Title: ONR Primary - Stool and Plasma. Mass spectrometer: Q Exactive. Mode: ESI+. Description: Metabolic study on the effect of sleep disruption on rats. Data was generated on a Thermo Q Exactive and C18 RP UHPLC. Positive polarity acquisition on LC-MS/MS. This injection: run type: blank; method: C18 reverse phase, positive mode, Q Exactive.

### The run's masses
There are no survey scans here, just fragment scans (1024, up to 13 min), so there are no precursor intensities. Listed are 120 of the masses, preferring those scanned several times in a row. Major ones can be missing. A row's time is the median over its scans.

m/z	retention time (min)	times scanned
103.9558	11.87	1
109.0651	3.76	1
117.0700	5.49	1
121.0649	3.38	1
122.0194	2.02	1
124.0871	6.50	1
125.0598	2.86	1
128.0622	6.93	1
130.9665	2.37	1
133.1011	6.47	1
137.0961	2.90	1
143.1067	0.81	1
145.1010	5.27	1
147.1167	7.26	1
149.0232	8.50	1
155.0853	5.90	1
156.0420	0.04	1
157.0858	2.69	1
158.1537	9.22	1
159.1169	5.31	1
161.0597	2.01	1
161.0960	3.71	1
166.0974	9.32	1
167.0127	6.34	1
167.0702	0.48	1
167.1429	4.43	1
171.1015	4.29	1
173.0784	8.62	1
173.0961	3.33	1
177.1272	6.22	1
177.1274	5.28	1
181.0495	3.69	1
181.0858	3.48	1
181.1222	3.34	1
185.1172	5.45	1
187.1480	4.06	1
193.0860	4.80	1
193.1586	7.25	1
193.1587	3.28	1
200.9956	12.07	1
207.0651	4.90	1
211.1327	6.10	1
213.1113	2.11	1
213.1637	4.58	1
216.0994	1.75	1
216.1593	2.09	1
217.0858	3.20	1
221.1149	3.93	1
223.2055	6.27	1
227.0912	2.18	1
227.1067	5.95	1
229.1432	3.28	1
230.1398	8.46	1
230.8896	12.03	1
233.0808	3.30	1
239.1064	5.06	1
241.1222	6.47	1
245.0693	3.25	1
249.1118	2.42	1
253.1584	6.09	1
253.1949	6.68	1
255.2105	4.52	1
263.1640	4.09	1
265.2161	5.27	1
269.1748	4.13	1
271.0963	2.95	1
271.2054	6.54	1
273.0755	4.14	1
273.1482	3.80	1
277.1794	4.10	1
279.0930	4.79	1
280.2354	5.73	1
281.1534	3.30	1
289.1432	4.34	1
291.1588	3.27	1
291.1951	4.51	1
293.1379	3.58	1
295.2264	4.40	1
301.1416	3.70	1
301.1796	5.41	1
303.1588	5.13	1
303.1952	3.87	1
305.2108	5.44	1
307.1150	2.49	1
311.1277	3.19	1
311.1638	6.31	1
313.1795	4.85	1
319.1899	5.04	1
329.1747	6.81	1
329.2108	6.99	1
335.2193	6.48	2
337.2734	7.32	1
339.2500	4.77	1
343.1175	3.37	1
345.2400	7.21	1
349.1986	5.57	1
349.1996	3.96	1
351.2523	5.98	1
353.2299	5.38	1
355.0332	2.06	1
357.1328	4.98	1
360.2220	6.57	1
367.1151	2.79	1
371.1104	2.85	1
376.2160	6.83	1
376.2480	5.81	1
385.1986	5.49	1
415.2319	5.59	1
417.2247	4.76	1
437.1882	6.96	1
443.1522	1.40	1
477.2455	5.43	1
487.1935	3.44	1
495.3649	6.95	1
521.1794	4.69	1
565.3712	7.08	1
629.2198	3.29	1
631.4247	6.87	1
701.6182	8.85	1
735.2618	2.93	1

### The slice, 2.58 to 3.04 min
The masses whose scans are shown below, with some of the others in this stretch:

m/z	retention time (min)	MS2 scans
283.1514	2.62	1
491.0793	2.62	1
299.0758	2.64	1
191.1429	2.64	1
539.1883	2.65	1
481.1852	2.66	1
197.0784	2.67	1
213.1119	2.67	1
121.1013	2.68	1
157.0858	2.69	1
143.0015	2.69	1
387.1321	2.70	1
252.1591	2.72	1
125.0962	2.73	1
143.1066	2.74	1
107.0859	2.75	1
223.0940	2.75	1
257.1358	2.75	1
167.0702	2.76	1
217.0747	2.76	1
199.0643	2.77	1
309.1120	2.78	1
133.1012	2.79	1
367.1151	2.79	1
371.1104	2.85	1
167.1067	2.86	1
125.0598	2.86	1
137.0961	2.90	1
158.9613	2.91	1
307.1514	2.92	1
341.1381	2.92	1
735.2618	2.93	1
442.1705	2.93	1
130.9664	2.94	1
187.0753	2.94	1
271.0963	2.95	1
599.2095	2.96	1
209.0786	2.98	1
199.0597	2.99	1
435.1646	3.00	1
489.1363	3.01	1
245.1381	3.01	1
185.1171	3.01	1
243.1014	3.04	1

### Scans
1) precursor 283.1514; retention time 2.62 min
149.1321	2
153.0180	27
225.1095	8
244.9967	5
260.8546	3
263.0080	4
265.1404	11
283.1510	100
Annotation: Best ion formula, uncertain: C13H24NaO5+.

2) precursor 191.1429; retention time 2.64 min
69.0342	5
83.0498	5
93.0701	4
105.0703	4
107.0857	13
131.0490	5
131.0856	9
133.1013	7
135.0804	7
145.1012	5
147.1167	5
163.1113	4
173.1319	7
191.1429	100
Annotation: Likely formula C13H18O ([M+H]+, ion C13H19O+).
Ranked candidates for C13H18O [M+H]+:
  28% 4-[(E)-but-2-enylidene]-3,5,5-trimethylcyclohex-2-en-1-one, CC=CC=C1C(C)=CC(=O)CC1(C)C
  26% Damascenone, CC=CC(=O)C1=C(C)C=CCC1(C)C
  4% 1,5,9-trimethylbicyclo[4.3.1]deca-4,8-dien-3-one, CC1=CC(=O)CC2(C)CC1CC=C2C
  4% 4,8,8a-trimethyl-1,4a,5,6-tetrahydronaphthalen-2-one, CC1=CC(=O)CC2(C)C(C)=CCCC12
  3% 5,5,7-trimethyl-3,4,4a,6-tetrahydronaphthalen-2-one, CC1=CC2=CC(=O)CCC2C(C)(C)C1
  35% something else
Peak assignments:
  191.1429 = precursor
  173.1319 = C13H17+ (loss of H2O)
  163.1113 = C11H15O+ (loss of C2H4)
  147.1167 = C11H15+ (loss of C2H4O)
  145.1012 = C11H13+ (loss of C2H6O)
  135.0804 = C9H11O+ (loss of C4H8)
  133.1013 = C10H13+ (loss of C3H6O)
  131.0856 = C10H11+ (loss of C3H8O)
  107.0857 = C8H11+ (loss of C5H8O)
  105.0703 = C8H9+ (loss of C5H10O)
  93.0701 = C7H9+ (loss of C6H10O)
  83.0498 = C5H7O+
  69.0342 = C4H5O+

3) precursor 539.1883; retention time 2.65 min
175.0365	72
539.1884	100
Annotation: Best ion formula, uncertain: C27H32NaO10+.
Ranked candidates for C27H32O10 [M+Na]+:
  29% COc1cc(C(O)C(CO)Oc2ccc(C(O)C(CO)c3ccc(O)c(OC)c3)cc2OC)ccc1O
  71% something else
Peak assignments:
  539.1884 = precursor
  175.0365 = C8H8NaO3+

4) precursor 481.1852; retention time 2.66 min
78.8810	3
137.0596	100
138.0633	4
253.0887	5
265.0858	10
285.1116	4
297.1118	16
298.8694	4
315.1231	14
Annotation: Best ion formula, uncertain: C27H29O8+.
Peak assignments:
  315.1231 = C18H19O5+
  297.1118 = C18H17O4+
  265.0858 = C17H13O3+
  137.0596 = C8H9O2+

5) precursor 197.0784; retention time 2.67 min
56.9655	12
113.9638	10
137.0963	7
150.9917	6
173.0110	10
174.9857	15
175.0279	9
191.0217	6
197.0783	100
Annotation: Best ion formula, uncertain: C8H14NaO4+. Another ion of the same compound would help confirm this.

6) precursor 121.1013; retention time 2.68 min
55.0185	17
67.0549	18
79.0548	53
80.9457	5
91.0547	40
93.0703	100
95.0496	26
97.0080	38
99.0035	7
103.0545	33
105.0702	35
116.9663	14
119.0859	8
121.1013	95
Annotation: Composition C9H13+; not identified further.
Peak assignments:
  121.1013 = precursor
  105.0702 = C8H9+ (loss of CH4)
  93.0703 = C7H9+ (loss of C2H4)
  91.0547 = C7H7+ (loss of C2H6)
  79.0548 = C6H7+ (loss of C3H6)
  67.0549 = C5H7+ (loss of C4H6)

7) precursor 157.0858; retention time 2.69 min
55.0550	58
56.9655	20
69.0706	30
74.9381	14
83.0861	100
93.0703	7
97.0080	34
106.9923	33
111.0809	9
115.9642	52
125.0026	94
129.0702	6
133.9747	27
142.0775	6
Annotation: Composition C8H13O3+; not identified further. May be an in-source fragment. Much of the strong signal is not assigned to this ion.

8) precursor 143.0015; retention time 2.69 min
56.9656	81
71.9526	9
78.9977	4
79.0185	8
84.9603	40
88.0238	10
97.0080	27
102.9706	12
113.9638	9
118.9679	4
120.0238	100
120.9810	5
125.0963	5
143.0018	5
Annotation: Probably not a sample metabolite as such: calcium adduct ion, CaC4H7O3+.

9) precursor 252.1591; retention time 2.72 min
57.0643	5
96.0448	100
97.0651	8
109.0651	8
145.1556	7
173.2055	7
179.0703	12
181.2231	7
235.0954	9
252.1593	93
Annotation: Likely formula C14H21NO3 ([M+H]+, ion C14H22NO3+).
Ranked candidates for C14H21NO3 [M+H]+:
  11% Furmecyclox, CON(C(=O)c1cc(C)oc1C)C1CCCCC1
  6% 7-pyridin-3-yloxyheptyl acetate, CC(=O)OCCCCCCCOc1cccnc1
  83% something else
Peak assignments:
  252.1593 = precursor
  179.0703 = C10H11O3+ (loss of C4H11N)
  109.0651 = C7H9O+
  97.0651 = C6H9O+
  96.0448 = C5H6NO+

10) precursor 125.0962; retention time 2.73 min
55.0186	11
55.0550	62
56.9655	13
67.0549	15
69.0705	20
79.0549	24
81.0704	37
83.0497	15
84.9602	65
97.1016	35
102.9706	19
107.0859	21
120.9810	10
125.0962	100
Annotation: Likely formula C8H12O ([M+H]+, ion C8H13O+).
Peak assignments:
  125.0962 = precursor
  107.0859 = C8H11+ (loss of H2O)
  97.1016 = C7H13+ (loss of CO)
  83.0497 = C5H7O+ (loss of C3H6)
  81.0704 = C6H9+ (loss of C2H4O)
  79.0549 = C6H7+ (loss of C2H6O)
  69.0705 = C5H9+ (loss of C3H4O)
  67.0549 = C5H7+ (loss of C3H6O)
  55.0550 = C4H7+ (loss of C4H6O)
  55.0186 = C3H3O+ (loss of C5H10)

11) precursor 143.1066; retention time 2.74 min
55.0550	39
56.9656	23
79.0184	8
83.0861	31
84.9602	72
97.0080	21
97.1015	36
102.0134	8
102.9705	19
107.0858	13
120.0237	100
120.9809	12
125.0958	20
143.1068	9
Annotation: Likely formula C8H14O2 ([M+H]+, ion C8H15O2+). Much of the strong signal is not assigned to this ion.

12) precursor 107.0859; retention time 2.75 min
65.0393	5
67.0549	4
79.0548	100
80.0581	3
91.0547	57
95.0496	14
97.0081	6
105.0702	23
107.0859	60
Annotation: Elutes with scan 10, and the two masses fit one molecule, C8H12O, as [M+H]+ there and [M+H-H2O]+ here. That would make the ion C8H11+.
Ranked candidates for C8H12O [M+H-H2O]+:
  7% 2,5-dimethylcyclohexa-2,4-dien-1-ol, CC1=CC=C(C)C(O)C1
  6% 1,5-dimethylcyclohexa-2,4-dien-1-ol, CC1=CC=CC(C)(O)C1
  5% 1,4-dimethylcyclohexa-2,4-dien-1-ol, CC1=CCC(C)(O)C=C1
  82% something else
Peak assignments:
  107.0859 = precursor
  91.0547 = C7H7+ (loss of CH4)
  79.0548 = C6H7+ (loss of C2H4)
  65.0393 = C5H5+ (loss of C3H6)

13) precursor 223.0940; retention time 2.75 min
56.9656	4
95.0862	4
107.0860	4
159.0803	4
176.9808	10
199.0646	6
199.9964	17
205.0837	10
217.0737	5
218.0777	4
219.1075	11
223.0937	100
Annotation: Best ion formula, uncertain: C10H16NaO4+. Another ion of the same compound would help confirm this.

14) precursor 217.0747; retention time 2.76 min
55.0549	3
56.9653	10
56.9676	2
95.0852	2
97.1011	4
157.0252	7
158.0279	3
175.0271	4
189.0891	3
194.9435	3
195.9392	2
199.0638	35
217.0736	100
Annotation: Probably not a sample metabolite as such: calcium adduct ion, CaC9H16NONa+.

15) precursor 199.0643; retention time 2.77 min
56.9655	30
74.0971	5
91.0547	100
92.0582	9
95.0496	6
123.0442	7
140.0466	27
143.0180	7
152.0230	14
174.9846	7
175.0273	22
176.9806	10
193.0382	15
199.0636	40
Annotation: Probably not a sample metabolite as such: calcium adduct ion, CaC8H15O3+.

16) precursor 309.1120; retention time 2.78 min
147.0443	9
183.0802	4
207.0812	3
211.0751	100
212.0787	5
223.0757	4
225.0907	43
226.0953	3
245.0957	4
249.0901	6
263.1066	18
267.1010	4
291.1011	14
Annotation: Likely formula C19H16O4 ([M+H]+, ion C19H17O4+).
Ranked candidates for C19H16O4 [M+H]+:
  13% O=C1C=Cc2ccc(O)c(c2)-c2cc(ccc2O)CCC(=O)C1 (in silico)
  4% O=C1C=CC(=O)Cc2ccc(O)c(c2)-c2cc(ccc2O)CC1 (in silico)
  83% something else
Peak assignments:
  263.1066 = C18H15O2+ (loss of CH2O2)
  245.0957 = C18H13O+ (loss of CH2O2 + H2O)
  225.0907 = C15H13O2+ (loss of C4H4O2)
  211.0751 = C14H11O2+ (loss of C5H6O2)
  183.0802 = C13H11O+
  147.0443 = C9H7O2+

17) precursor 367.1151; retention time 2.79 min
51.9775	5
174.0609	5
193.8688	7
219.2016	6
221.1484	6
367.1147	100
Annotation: Best ion formula, uncertain: C19H20NaO6+. Another ion of the same compound would help confirm this.

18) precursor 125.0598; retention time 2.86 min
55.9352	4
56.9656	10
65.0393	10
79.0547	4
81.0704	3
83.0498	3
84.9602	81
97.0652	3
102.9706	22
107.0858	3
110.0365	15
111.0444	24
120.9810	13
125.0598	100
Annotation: Likely formula C7H8O2 ([M+H]+, ion C7H9O2+).

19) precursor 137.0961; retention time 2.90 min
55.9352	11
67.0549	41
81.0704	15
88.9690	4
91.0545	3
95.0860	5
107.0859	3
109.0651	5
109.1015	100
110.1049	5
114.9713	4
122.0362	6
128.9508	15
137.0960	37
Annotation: Composition C9H13O+; not identified further.
Peak assignments:
  137.0960 = precursor
  109.1015 = C8H13+ (loss of CO)
  109.0651 = C7H9O+ (loss of C2H4)
  95.0860 = C7H11+ (loss of C2H2O)
  81.0704 = C6H9+ (loss of C3H4O)
  67.0549 = C5H7+ (loss of C4H6O)

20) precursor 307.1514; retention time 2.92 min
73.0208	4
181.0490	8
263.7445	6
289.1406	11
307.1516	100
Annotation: Best ion formula, uncertain: C15H24NaO5+. A better scan would help confirm this.

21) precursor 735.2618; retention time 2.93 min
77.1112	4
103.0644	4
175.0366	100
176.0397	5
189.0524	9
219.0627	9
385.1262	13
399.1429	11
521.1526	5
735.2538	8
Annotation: Best ion formula, uncertain: C37H44NaO14+.
Ranked candidates for C37H44O14 [M+Na]+:
  13% COc1cc(C(O)C(CO)Oc2ccc(C(O)C(CO)Oc3ccc(C(O)C(CO)c4ccc(O)c(OC)c4)cc3OC)cc2OC)ccc1O
  87% something else
Peak assignments:
  399.1429 = C20H24NaO7+
  385.1262 = C19H22NaO7+
  219.0627 = C10H12NaO4+
  189.0524 = C9H10NaO3+
  175.0366 = C8H8NaO3+

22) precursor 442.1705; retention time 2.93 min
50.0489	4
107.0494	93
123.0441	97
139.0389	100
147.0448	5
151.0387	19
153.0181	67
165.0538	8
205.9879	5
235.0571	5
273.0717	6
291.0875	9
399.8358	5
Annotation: Likely formula C20H24O10 ([M+NH4]+, ion C20H28NO10+).
Peak assignments:
  291.0875 = C15H15O6+
  153.0181 = C7H5O4+
  151.0387 = C8H7O3+
  147.0448 = C9H7O2+
  139.0389 = C7H7O3+
  123.0441 = C7H7O2+
  107.0494 = C7H7O+

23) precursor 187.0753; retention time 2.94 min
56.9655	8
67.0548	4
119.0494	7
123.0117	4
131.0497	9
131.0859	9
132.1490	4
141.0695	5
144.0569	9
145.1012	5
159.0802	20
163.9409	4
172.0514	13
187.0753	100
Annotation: Likely formula C12H10O2 ([M+H]+, ion C12H11O2+).
Ranked candidates for C12H10O2 [M+H]+:
  22% Chimaphilin, CC1=CC(=O)c2ccc(C)cc2C1=O
  78% something else
Peak assignments:
  187.0753 = precursor
  172.0514 = C11H8O2+•
  159.0802 = C11H11O+ (loss of CO)
  144.0569 = C10H8O+•
  141.0695 = C11H9+ (loss of CH2O2)
  131.0859 = C10H11+ (loss of C2O2)
  131.0497 = C9H7O+ (loss of C3H4O)
  119.0494 = C8H7O+ (loss of C4H4O)
  67.0548 = C5H7+

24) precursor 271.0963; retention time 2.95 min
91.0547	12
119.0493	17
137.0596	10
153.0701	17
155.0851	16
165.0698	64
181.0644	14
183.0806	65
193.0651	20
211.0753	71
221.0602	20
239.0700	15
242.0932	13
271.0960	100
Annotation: [M+H]+ of C16H14O4; a weak lead is COc1cc(C=Cc2ccc(O)c(C=O)c2)ccc1O or something close to it. Class: Stilbenes.
Ranked candidates for C16H14O4 [M+H]+:
  12% COc1cc(C=Cc2ccc(O)c(C=O)c2)ccc1O
  5% COc1cc(C=Cc2ccc(O)cc2)cc(C=O)c1O (in silico)
  83% something else
Peak assignments:
  271.0960 = precursor
  242.0932 = C15H14O3+•
  239.0700 = C15H11O3+ (loss of CH4O)
  221.0602 = C15H9O2+
  211.0753 = C14H11O2+ (loss of C2H4O2)
  193.0651 = C14H9O+ (loss of C2H6O3)
  183.0806 = C13H11O+ (loss of C3H4O3)
  181.0644 = C13H9O+ (loss of C3H6O3)
  165.0698 = C13H9+
  155.0851 = C12H11+
  153.0701 = C12H9+
  137.0596 = C8H9O2+
  119.0493 = C8H7O+
  91.0547 = C7H7+

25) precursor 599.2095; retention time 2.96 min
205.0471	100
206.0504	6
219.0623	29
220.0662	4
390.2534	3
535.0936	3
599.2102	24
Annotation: Likely formula C29H36O12 ([M+Na]+, ion C29H36NaO12+).
Peak assignments:
  599.2102 = precursor
  219.0623 = C10H12NaO4+
  205.0471 = C9H10NaO4+

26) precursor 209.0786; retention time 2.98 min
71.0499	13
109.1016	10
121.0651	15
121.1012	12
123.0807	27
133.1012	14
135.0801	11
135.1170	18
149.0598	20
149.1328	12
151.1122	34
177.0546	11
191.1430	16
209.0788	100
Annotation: By mass alone: 123.0807 C8H11O+, 109.1016 C8H13+.

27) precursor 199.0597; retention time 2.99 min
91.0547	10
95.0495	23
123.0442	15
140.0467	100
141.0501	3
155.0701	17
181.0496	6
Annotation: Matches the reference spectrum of Syringic acid. Formula C9H10O5, ion [M+H]+, structure COc1cc(C(=O)O)cc(OC)c1O. Class: Benzenoids > Benzene and substituted derivatives.
Peak assignments:
  181.0496 = C9H9O4+ (loss of H2O)
  155.0701 = C8H11O3+ (loss of CO2)
  140.0467 = C7H8O3+•
  123.0442 = C7H7O2+ (loss of C2H4O3)
  95.0495 = C6H7O+

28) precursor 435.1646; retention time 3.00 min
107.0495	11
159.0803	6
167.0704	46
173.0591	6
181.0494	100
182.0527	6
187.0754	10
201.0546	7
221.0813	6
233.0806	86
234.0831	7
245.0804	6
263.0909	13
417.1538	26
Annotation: Likely formula C22H26O9 ([M+H]+, ion C22H27O9+). Class: Furanoid lignans.
Ranked candidates for C22H26O9 [M+H]+:
  45% Ciwujiatone, COc1cc(C(=O)C2COC(c3cc(OC)c(O)c(OC)c3)C2CO)cc(OC)c1O
  55% something else
Peak assignments:
  245.0804 = C14H13O4+
  233.0806 = C13H13O4+
  221.0813 = C12H13O4+
  201.0546 = C12H9O3+
  187.0754 = C12H11O2+
  181.0494 = C9H9O4+
  173.0591 = C11H9O2+
  167.0704 = C9H11O3+
  159.0803 = C11H11O+
  107.0495 = C7H7O+

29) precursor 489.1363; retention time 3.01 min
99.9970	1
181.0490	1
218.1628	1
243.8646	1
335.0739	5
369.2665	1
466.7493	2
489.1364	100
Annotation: Best ion formula, uncertain: C22H26NaO11+.

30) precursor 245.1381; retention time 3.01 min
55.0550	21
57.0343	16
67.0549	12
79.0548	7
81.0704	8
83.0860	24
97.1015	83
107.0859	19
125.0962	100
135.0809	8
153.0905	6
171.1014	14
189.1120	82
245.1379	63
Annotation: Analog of Diethyl 2-methyl-3-oxosuccinate (CCOC(=O)C(=O)C(C)C(=O)OCC); mass difference +42.0470, +C3H6. Formula C12H20O5, [M+H]+. The formula is firmer than the structure.
Peak assignments:
  245.1379 = precursor
  189.1120 = C9H17O4+ (loss of C3H4O)
  171.1014 = C9H15O3+ (loss of C3H6O2)
  153.0905 = C9H13O2+ (loss of C3H8O3)
  135.0809 = C9H11O+
  125.0962 = C8H13O+
  107.0859 = C8H11+
  97.1015 = C7H13+
  83.0860 = C6H11+
  81.0704 = C6H9+
  79.0548 = C6H7+
  67.0549 = C5H7+
  57.0343 = C3H5O+
  55.0550 = C4H7+

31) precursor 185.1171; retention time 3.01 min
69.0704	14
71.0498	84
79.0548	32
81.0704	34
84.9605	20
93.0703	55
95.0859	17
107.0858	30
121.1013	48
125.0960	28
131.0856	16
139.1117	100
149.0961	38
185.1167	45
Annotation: Likely formula C10H16O3 ([M+H]+, ion C10H17O3+).
Peak assignments:
  185.1167 = precursor
  149.0961 = C10H13O+ (loss of 2 H2O)
  139.1117 = C9H15O+ (loss of CH2O2)
  131.0856 = C10H11+ (loss of 3 H2O)
  125.0960 = C8H13O+ (loss of C2H4O2)
  121.1013 = C9H13+ (loss of CH2O2 + H2O)
  107.0858 = C8H11+ (loss of C2H6O3)
  95.0859 = C7H11+ (loss of C3H6O3)
  93.0703 = C7H9+ (loss of C3H8O3)
  81.0704 = C6H9+
  79.0548 = C6H7+
  71.0498 = C4H7O+
  69.0704 = C5H9+

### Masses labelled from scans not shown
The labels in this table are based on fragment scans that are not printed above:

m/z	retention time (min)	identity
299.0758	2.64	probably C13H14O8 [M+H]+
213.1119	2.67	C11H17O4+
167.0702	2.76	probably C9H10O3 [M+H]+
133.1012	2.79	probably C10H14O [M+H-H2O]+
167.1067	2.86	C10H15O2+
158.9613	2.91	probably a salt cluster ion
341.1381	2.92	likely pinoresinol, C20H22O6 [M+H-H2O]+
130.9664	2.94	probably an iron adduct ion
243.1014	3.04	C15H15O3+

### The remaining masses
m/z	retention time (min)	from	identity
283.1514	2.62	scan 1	tentatively C13H24NaO5+
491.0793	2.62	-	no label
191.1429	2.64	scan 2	probably C13H18O [M+H]+
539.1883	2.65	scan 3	tentatively C27H32NaO10+
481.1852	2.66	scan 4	tentatively C27H29O8+
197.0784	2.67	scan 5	tentatively C8H14NaO4+
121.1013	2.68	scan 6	C9H13+
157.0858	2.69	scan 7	probably C8H13O3+ (the spectrum may be mixed)
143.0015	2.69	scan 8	probably a calcium adduct ion
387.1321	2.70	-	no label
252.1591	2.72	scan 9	probably C14H21NO3 [M+H]+
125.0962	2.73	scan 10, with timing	probably [M+H-H2O]+ of the molecule that gives 143.1066 (C8H14O2)
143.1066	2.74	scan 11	probably C8H14O2 [M+H]+ (the spectrum may be mixed)
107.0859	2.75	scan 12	C8H11+
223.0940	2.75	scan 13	tentatively C10H16NaO4+
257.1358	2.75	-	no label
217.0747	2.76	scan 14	probably a calcium adduct ion
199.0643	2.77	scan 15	probably a calcium adduct ion
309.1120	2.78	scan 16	probably C19H16O4 [M+H]+
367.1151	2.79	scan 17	tentatively C19H20NaO6+
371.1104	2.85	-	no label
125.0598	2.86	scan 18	probably C7H8O2 [M+H]+
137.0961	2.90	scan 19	C9H13O+
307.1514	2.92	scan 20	tentatively C15H24NaO5+
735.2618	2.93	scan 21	tentatively C37H44NaO14+
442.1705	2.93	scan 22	probably C20H24O10 [M+NH4]+
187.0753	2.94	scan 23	probably C12H10O2 [M+H]+
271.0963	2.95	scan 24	tentatively COc1cc(C=Cc2ccc(O)c(C=O)c2)ccc1O or an isomer, C16H14O4 [M+H]+
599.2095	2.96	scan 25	probably C29H36O12 [M+Na]+
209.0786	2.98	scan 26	no label
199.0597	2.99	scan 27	putatively Syringic acid, C9H10O5 [M+H]+
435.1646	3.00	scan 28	probably C22H26O9 [M+H]+
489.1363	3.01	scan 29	tentatively C22H26NaO11+
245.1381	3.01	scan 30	probably C12H20O5 [M+H]+
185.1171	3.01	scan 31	probably C10H16O3 [M+H]+

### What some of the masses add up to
- At 2.74 min, 2 masses probably come from one molecule, C8H14O2: 143.1066 [M+H]+ and 125.0962 [M+H-H2O]+.